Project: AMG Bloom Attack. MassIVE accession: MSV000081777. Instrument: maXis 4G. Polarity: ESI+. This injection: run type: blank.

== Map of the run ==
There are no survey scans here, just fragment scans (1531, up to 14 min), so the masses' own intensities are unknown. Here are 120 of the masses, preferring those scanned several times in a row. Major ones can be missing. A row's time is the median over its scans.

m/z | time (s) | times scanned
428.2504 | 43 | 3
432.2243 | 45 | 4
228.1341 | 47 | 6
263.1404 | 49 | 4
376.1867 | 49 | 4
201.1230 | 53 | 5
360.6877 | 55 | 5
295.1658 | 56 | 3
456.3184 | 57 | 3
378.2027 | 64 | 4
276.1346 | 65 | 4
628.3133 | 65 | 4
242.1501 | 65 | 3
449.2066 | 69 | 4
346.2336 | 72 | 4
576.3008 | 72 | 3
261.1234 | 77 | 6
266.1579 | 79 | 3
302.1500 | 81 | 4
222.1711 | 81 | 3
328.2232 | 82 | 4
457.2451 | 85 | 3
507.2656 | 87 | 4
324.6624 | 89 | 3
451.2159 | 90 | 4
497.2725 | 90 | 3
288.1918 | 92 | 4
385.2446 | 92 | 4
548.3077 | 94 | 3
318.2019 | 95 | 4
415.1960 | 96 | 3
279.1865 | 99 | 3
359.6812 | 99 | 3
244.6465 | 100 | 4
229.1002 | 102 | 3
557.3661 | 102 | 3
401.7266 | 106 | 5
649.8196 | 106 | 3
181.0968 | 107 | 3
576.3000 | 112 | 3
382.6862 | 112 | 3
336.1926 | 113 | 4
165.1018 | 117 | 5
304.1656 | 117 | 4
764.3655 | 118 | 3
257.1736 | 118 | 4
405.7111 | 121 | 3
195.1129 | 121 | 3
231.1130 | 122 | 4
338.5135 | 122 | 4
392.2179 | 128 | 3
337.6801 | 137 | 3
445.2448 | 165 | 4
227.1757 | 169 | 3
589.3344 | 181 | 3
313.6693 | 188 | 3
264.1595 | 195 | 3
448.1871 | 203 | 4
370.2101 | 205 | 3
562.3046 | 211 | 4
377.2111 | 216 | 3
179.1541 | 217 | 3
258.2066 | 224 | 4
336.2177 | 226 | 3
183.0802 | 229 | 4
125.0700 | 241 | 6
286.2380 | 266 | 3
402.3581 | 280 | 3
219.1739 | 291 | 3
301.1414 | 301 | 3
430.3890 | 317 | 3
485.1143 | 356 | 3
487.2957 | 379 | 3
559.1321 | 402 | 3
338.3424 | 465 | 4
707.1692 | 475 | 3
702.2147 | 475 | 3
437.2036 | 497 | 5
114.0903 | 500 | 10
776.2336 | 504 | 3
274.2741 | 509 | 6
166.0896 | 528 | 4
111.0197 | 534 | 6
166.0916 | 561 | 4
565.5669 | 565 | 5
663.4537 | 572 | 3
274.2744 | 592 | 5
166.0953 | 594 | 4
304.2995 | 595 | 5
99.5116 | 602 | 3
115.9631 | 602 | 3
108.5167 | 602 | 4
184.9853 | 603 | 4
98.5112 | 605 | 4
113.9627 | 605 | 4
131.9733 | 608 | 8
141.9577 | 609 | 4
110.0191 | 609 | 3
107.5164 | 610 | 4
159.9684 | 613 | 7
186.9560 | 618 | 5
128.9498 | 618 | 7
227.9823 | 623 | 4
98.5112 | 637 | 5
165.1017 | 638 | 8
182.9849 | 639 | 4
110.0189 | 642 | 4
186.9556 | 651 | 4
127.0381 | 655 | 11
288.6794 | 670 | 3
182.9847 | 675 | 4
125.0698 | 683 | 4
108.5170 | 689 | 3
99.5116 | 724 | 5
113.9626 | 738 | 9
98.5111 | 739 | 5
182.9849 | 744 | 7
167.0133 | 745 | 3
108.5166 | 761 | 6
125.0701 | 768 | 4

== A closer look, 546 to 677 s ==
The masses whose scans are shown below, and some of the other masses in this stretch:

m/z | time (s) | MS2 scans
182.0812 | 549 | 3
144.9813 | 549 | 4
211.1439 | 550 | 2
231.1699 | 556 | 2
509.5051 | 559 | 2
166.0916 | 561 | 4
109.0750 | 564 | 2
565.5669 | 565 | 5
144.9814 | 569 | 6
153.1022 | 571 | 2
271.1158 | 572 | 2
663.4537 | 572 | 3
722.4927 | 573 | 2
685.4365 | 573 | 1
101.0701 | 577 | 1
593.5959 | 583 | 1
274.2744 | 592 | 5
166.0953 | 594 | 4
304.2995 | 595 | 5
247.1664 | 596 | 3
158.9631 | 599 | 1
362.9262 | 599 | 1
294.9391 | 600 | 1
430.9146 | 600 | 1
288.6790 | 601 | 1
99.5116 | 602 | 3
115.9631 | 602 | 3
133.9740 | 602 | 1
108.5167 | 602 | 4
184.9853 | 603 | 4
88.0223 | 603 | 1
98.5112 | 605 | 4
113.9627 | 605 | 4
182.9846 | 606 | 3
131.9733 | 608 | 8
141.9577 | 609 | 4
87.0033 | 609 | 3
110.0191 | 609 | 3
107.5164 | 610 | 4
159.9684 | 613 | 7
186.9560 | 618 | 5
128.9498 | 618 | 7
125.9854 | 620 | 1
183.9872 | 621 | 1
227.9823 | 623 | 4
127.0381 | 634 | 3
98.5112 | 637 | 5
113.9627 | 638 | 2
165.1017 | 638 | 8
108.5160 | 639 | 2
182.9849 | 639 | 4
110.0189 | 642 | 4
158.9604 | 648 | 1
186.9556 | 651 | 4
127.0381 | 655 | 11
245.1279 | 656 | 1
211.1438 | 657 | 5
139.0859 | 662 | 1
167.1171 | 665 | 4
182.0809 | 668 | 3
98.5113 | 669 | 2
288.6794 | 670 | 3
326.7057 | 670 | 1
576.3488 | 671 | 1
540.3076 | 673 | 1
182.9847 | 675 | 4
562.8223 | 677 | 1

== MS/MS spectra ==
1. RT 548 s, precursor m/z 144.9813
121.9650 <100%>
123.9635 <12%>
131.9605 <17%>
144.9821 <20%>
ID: Likely inorganic or metal-containing ion.

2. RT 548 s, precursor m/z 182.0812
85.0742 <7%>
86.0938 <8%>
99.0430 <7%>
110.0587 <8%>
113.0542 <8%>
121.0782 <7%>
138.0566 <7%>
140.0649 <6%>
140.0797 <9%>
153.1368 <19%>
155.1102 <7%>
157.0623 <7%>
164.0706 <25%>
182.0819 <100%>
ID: Tentative composition C9H12NO3+.

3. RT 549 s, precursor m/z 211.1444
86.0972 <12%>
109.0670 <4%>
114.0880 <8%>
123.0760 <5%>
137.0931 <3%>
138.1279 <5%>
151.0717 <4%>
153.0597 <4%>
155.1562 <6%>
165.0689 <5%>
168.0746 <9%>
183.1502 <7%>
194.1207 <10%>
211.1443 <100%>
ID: [M+H]+ of C11H18N2O2; a weak lead is Cyclo(proline-leucine), CC(C)CC1NC(=O)C2CCCN2C1=O or something close to it.

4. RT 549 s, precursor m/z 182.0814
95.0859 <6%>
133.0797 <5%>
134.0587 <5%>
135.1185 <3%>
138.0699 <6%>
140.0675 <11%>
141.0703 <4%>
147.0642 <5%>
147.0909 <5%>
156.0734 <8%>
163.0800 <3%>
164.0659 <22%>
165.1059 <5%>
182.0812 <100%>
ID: Tentative composition C9H12NO3+.

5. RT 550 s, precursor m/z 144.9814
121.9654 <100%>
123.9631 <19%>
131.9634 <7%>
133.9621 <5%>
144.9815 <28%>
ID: Likely inorganic or metal-containing ion.

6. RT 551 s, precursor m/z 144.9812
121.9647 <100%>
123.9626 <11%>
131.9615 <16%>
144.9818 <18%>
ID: Likely inorganic or metal-containing ion.

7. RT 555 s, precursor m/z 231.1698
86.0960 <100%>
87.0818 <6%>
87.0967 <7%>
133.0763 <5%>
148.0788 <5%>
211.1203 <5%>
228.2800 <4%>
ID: Likely formula C11H22N2O3 ([M+H]+, ion C11H23N2O3+). This scan alone may not settle the call.
Peaks: 86.0960 C5H12N+; 133.0763 C8H9N2+

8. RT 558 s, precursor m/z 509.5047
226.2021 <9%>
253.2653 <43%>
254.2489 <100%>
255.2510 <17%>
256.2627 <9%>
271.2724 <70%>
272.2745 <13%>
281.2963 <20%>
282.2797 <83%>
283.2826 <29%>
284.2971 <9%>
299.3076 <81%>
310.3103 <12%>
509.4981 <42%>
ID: Likely formula C32H64N2O2 ([M+H]+, ion C32H65N2O2+).
Possible structures for C32H64N2O2 [M+H]+ (probability): 50% N-[2-(tetradecanoylamino)ethyl]hexadecanamide, CCCCCCCCCCCCCCCC(=O)NCCNC(=O)CCCCCCCCCCCCC; 50% not listed
Peaks: 254.2489 C16H32NO+; 256.2627 C16H34NO+; 271.2724 C16H35N2O+; 281.2963 C18H37N2+; 282.2797 C18H36NO+; 310.3103 C20H40NO+; 509.4981 C32H65N2O2+ precursor

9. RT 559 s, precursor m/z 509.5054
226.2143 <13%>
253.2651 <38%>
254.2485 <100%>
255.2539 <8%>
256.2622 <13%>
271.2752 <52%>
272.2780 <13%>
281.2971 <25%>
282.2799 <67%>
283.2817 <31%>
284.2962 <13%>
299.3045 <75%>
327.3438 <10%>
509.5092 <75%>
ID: Candidate ion formulas, none certain: C32H65N2O2+ 0.22. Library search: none.

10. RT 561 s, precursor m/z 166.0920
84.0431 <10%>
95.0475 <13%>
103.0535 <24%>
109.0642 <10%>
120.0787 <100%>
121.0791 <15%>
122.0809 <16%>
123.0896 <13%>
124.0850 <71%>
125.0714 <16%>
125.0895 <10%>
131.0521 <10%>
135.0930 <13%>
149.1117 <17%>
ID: No confident formula. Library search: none.

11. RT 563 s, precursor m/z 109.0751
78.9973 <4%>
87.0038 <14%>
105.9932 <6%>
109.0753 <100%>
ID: Tentative composition C6H9N2+. May be an in-source fragment.

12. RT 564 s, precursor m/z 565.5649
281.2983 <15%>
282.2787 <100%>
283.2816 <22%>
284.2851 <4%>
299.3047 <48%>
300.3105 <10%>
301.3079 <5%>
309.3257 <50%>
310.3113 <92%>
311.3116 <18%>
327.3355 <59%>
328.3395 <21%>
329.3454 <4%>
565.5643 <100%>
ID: Likely N-[2-(hexadecanoylamino)ethyl]octadecanamide, CCCCCCCCCCCCCCCCCC(=O)NCCNC(=O)CCCCCCCCCCCCCCC or a close isomer (C36H72N2O2, [M+H]+).
Peaks: 282.2787 C18H36NO+; 299.3047 C18H39N2O+; 309.3257 C20H41N2+; 310.3113 C20H40NO+; 327.3355 C20H43N2O+; 565.5643 C36H73N2O2+ precursor

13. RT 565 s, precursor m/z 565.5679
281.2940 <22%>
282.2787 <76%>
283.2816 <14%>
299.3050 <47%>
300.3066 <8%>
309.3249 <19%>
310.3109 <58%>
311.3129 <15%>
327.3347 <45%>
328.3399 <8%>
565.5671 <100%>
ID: Likely N-[2-(hexadecanoylamino)ethyl]octadecanamide, CCCCCCCCCCCCCCCCCC(=O)NCCNC(=O)CCCCCCCCCCCCCCC or a close isomer (C36H72N2O2, [M+H]+).
Peaks: 281.2940 C18H37N2+; 282.2787 C18H36NO+; 299.3050 C18H39N2O+; 309.3249 C20H41N2+; 310.3109 C20H40NO+; 327.3347 C20H43N2O+; 565.5671 C36H73N2O2+ precursor

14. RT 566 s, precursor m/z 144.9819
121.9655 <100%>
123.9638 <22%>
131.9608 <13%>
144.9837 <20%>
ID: Likely inorganic or metal-containing ion.

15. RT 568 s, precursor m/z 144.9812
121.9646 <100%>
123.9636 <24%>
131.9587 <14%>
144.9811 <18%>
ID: Likely inorganic or metal-containing ion.

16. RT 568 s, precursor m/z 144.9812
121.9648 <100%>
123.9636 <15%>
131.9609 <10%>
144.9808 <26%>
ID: Likely inorganic or metal-containing ion.

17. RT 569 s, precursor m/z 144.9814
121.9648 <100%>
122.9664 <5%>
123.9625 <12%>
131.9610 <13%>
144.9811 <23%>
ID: Likely inorganic or metal-containing ion.

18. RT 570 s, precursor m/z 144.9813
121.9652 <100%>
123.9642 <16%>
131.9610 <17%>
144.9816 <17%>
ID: Likely inorganic or metal-containing ion.

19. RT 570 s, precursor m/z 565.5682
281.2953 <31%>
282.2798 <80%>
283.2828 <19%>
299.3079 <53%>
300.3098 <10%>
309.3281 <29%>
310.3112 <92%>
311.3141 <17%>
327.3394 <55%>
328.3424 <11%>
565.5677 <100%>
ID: Likely N-[2-(hexadecanoylamino)ethyl]octadecanamide, CCCCCCCCCCCCCCCCCC(=O)NCCNC(=O)CCCCCCCCCCCCCCC or a close isomer (C36H72N2O2, [M+H]+).
Peaks: 281.2953 C18H37N2+; 282.2798 C18H36NO+; 310.3112 C20H40NO+; 565.5677 C36H73N2O2+ precursor

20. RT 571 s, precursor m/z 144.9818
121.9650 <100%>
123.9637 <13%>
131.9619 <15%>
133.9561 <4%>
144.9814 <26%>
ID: Likely inorganic or metal-containing ion.

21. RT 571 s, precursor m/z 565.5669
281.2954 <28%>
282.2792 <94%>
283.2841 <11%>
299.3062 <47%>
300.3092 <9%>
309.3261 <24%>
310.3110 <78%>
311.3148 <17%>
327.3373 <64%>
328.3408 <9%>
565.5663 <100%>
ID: Likely N-[2-(hexadecanoylamino)ethyl]octadecanamide, CCCCCCCCCCCCCCCCCC(=O)NCCNC(=O)CCCCCCCCCCCCCCC or a close isomer (C36H72N2O2, [M+H]+).
Peaks: 281.2954 C18H37N2+; 282.2792 C18H36NO+; 299.3062 C18H39N2O+; 309.3261 C20H41N2+; 310.3110 C20H40NO+; 327.3373 C20H43N2O+; 565.5663 C36H73N2O2+ precursor

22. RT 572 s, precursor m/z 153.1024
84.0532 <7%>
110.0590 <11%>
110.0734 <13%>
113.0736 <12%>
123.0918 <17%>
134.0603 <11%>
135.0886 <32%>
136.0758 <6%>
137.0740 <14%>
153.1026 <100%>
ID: Likely formula C8H12N2O ([M+H]+, ion C8H13N2O+).

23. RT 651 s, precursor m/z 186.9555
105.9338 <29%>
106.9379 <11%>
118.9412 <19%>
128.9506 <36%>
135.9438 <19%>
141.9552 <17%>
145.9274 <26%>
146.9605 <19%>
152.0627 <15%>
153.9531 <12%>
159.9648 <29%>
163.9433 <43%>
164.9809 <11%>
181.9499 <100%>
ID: Tentative composition C4H5Cl2O4+. This scan alone may not settle the call. Some main peaks are unassigned, so the spectrum may be mixed.

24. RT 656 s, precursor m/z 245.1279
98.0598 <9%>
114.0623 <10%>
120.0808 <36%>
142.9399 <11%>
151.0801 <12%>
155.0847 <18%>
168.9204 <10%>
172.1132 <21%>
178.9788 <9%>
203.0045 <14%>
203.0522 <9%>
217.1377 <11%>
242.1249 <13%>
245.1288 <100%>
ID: The ion is C14H17N2O2+. This scan alone may not settle the call.

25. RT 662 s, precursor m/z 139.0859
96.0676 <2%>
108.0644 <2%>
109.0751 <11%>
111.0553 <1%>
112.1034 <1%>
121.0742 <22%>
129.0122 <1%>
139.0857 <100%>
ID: Likely formula C7H10N2O ([M+H]+, ion C7H11N2O+). This scan alone may not settle the call.
Possible structures for C7H10N2O [M+H]+ (probability): 14% 2-(3-methylpyrazin-2-yl)ethanol, Cc1nccnc1CCO; 86% not listed
Peaks: 109.0751 C6H9N2+ (CH2O lost); 111.0553 C5H7N2O+ (C2H4 lost); 121.0742 C7H9N2+ (H2O lost); 139.0857 C7H11N2O+ precursor

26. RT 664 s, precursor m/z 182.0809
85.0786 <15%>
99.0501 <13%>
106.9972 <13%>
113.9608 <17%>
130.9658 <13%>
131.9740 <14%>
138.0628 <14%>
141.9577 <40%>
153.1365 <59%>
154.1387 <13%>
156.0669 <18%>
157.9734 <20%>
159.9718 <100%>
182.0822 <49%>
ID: Tentative composition C9H12NO3+. This scan alone may not settle the call. Some main peaks are unassigned, so the spectrum may be mixed.

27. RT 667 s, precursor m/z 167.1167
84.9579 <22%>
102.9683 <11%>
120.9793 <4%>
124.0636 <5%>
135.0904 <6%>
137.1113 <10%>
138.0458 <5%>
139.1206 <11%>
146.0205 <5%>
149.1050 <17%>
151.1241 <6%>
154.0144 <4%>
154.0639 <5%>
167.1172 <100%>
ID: Tentative composition C9H15N2O+. This scan alone may not settle the call.

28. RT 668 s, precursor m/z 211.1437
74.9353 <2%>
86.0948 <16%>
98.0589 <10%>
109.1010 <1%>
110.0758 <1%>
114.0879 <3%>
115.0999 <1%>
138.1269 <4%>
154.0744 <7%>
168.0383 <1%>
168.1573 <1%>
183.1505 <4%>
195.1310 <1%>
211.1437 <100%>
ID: The ion is C11H19N2O2+.
Possible structures for C11H18N2O2 [M+H]+ (probability): 39% Cyclo(proline-leucine), CC(C)CC1NC(=O)C2CCCN2C1=O; 5% CCCCC1NC(=O)C2CCCN2C1=O; 56% not listed
Peaks: 86.0948 C5H12N+; 98.0589 C5H8NO+; 109.1010 C8H13+; 138.1269 C9H16N+ (C2H3NO2 lost); 211.1437 C11H19N2O2+ precursor

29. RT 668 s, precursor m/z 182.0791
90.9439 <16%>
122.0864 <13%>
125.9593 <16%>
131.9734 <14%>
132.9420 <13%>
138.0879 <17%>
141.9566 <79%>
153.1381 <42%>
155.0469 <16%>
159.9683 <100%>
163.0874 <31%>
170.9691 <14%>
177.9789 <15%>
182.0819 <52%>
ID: Neutral losses: CO2 to 138.0879. No confident formula. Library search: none.

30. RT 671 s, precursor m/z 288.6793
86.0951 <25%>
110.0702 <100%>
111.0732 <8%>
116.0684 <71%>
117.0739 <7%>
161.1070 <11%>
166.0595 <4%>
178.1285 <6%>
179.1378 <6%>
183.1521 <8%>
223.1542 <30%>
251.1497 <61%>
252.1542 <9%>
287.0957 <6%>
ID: By mass alone: 86.0951 C5H12N+. Often a marker: 86.0951 (leucine or isoleucine immonium); isomers are possible. No confident formula. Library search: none.

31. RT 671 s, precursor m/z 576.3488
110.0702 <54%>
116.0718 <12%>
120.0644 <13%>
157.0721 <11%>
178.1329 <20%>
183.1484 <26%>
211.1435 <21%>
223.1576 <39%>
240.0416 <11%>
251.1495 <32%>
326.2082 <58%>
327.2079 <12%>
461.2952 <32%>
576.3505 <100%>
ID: Likely formula C28H45N7O6 ([M+H]+, ion C28H46N7O6+). This scan alone may not settle the call.
Peaks: 110.0702 C5H8N3+; 120.0644 C4H10NO3+; 157.0721 C5H9N4O2+; 178.1329 C10H16N3+; 183.1484 C10H19N2O+; 211.1435 C11H19N2O2+; 576.3505 C28H46N7O6+ precursor

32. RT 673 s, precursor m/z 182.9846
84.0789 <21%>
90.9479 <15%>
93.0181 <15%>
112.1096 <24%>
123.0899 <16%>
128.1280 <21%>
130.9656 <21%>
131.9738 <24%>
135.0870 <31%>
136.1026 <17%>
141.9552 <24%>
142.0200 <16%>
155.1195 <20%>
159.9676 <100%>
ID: Likely inorganic or metal-containing ion. This scan alone may not settle the call.

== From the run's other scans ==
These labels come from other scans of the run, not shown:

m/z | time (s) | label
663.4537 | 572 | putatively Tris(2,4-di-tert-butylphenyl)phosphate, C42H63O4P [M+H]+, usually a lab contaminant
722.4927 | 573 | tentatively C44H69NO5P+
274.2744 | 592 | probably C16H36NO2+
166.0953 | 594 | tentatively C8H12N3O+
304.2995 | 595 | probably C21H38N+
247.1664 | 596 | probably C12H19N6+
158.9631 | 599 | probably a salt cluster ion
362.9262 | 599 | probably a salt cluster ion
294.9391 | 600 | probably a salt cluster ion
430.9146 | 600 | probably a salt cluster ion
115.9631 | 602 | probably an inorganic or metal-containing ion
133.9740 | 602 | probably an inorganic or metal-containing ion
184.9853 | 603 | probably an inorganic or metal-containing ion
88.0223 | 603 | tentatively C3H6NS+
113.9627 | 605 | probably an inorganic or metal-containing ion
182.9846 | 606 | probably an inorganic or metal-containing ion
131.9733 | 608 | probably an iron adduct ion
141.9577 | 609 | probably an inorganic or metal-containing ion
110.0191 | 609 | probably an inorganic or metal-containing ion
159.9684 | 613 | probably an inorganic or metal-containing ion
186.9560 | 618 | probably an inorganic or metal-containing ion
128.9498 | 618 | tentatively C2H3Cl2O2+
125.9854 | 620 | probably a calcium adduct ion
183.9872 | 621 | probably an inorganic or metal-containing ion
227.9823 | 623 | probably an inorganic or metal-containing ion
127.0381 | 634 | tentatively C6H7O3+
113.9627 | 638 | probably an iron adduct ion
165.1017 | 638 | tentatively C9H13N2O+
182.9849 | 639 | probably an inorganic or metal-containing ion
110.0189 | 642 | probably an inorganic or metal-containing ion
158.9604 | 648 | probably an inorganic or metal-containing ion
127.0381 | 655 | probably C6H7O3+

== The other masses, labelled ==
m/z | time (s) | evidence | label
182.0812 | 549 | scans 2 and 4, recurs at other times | tentatively C9H12NO3+ (perhaps background, or a peak's tail)
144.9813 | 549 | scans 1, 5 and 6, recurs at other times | probably an inorganic or metal-containing ion (perhaps background, or a peak's tail)
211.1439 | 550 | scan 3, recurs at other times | tentatively Cyclo(proline-leucine) or an isomer, C11H18N2O2 [M+H]+ (perhaps background, or a peak's tail)
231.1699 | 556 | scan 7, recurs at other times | probably C11H22N2O3 [M+H]+ (perhaps background, or a peak's tail)
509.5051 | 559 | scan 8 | probably C32H64N2O2 [M+H]+
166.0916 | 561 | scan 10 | unknown
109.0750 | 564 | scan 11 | tentatively C6H9N2+
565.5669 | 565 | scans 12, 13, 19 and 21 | likely N-[2-(hexadecanoylamino)ethyl]octadecanamide or an isomer, C36H72N2O2 [M+H]+, usually a lab contaminant
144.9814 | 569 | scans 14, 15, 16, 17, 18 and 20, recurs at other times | probably an inorganic or metal-containing ion (perhaps background, or a peak's tail)
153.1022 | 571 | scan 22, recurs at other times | probably C8H12N2O [M+H]+ (perhaps background, or a peak's tail)
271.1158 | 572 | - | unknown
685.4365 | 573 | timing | probably [M+Na]+ of the molecule that gives 663.4537 (putatively Tris(2,4-di-tert-butylphenyl)phosphate), usually a lab contaminant
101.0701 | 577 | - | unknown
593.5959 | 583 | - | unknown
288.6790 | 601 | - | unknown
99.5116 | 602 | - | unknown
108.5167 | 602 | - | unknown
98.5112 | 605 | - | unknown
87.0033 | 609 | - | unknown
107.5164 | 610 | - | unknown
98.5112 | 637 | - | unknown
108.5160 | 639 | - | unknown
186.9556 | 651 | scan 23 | tentatively C4H5Cl2O4+ (the spectrum may be mixed)
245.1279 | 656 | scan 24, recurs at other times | probably C14H17N2O2+ (perhaps background, or a peak's tail)
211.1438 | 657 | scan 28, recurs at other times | C11H19N2O2+ (perhaps background, or a peak's tail)
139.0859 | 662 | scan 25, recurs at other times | probably C7H10N2O [M+H]+ (perhaps background, or a peak's tail)
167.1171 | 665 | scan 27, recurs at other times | tentatively C9H15N2O+ (perhaps background, or a peak's tail)
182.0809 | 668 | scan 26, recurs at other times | tentatively C9H12NO3+ (the spectrum may be mixed) (perhaps background, or a peak's tail)
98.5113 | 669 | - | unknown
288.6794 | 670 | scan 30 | unknown
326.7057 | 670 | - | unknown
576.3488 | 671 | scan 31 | probably C28H45N7O6 [M+H]+
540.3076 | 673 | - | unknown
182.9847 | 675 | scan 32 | probably an inorganic or metal-containing ion
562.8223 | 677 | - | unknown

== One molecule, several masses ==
- At 572 s, 2 masses probably come from one molecule, putatively Tris(2,4-di-tert-butylphenyl)phosphate (C42H63O4P), usually a lab contaminant: 663.4537 [M+H]+ and 685.4365 [M+Na]+.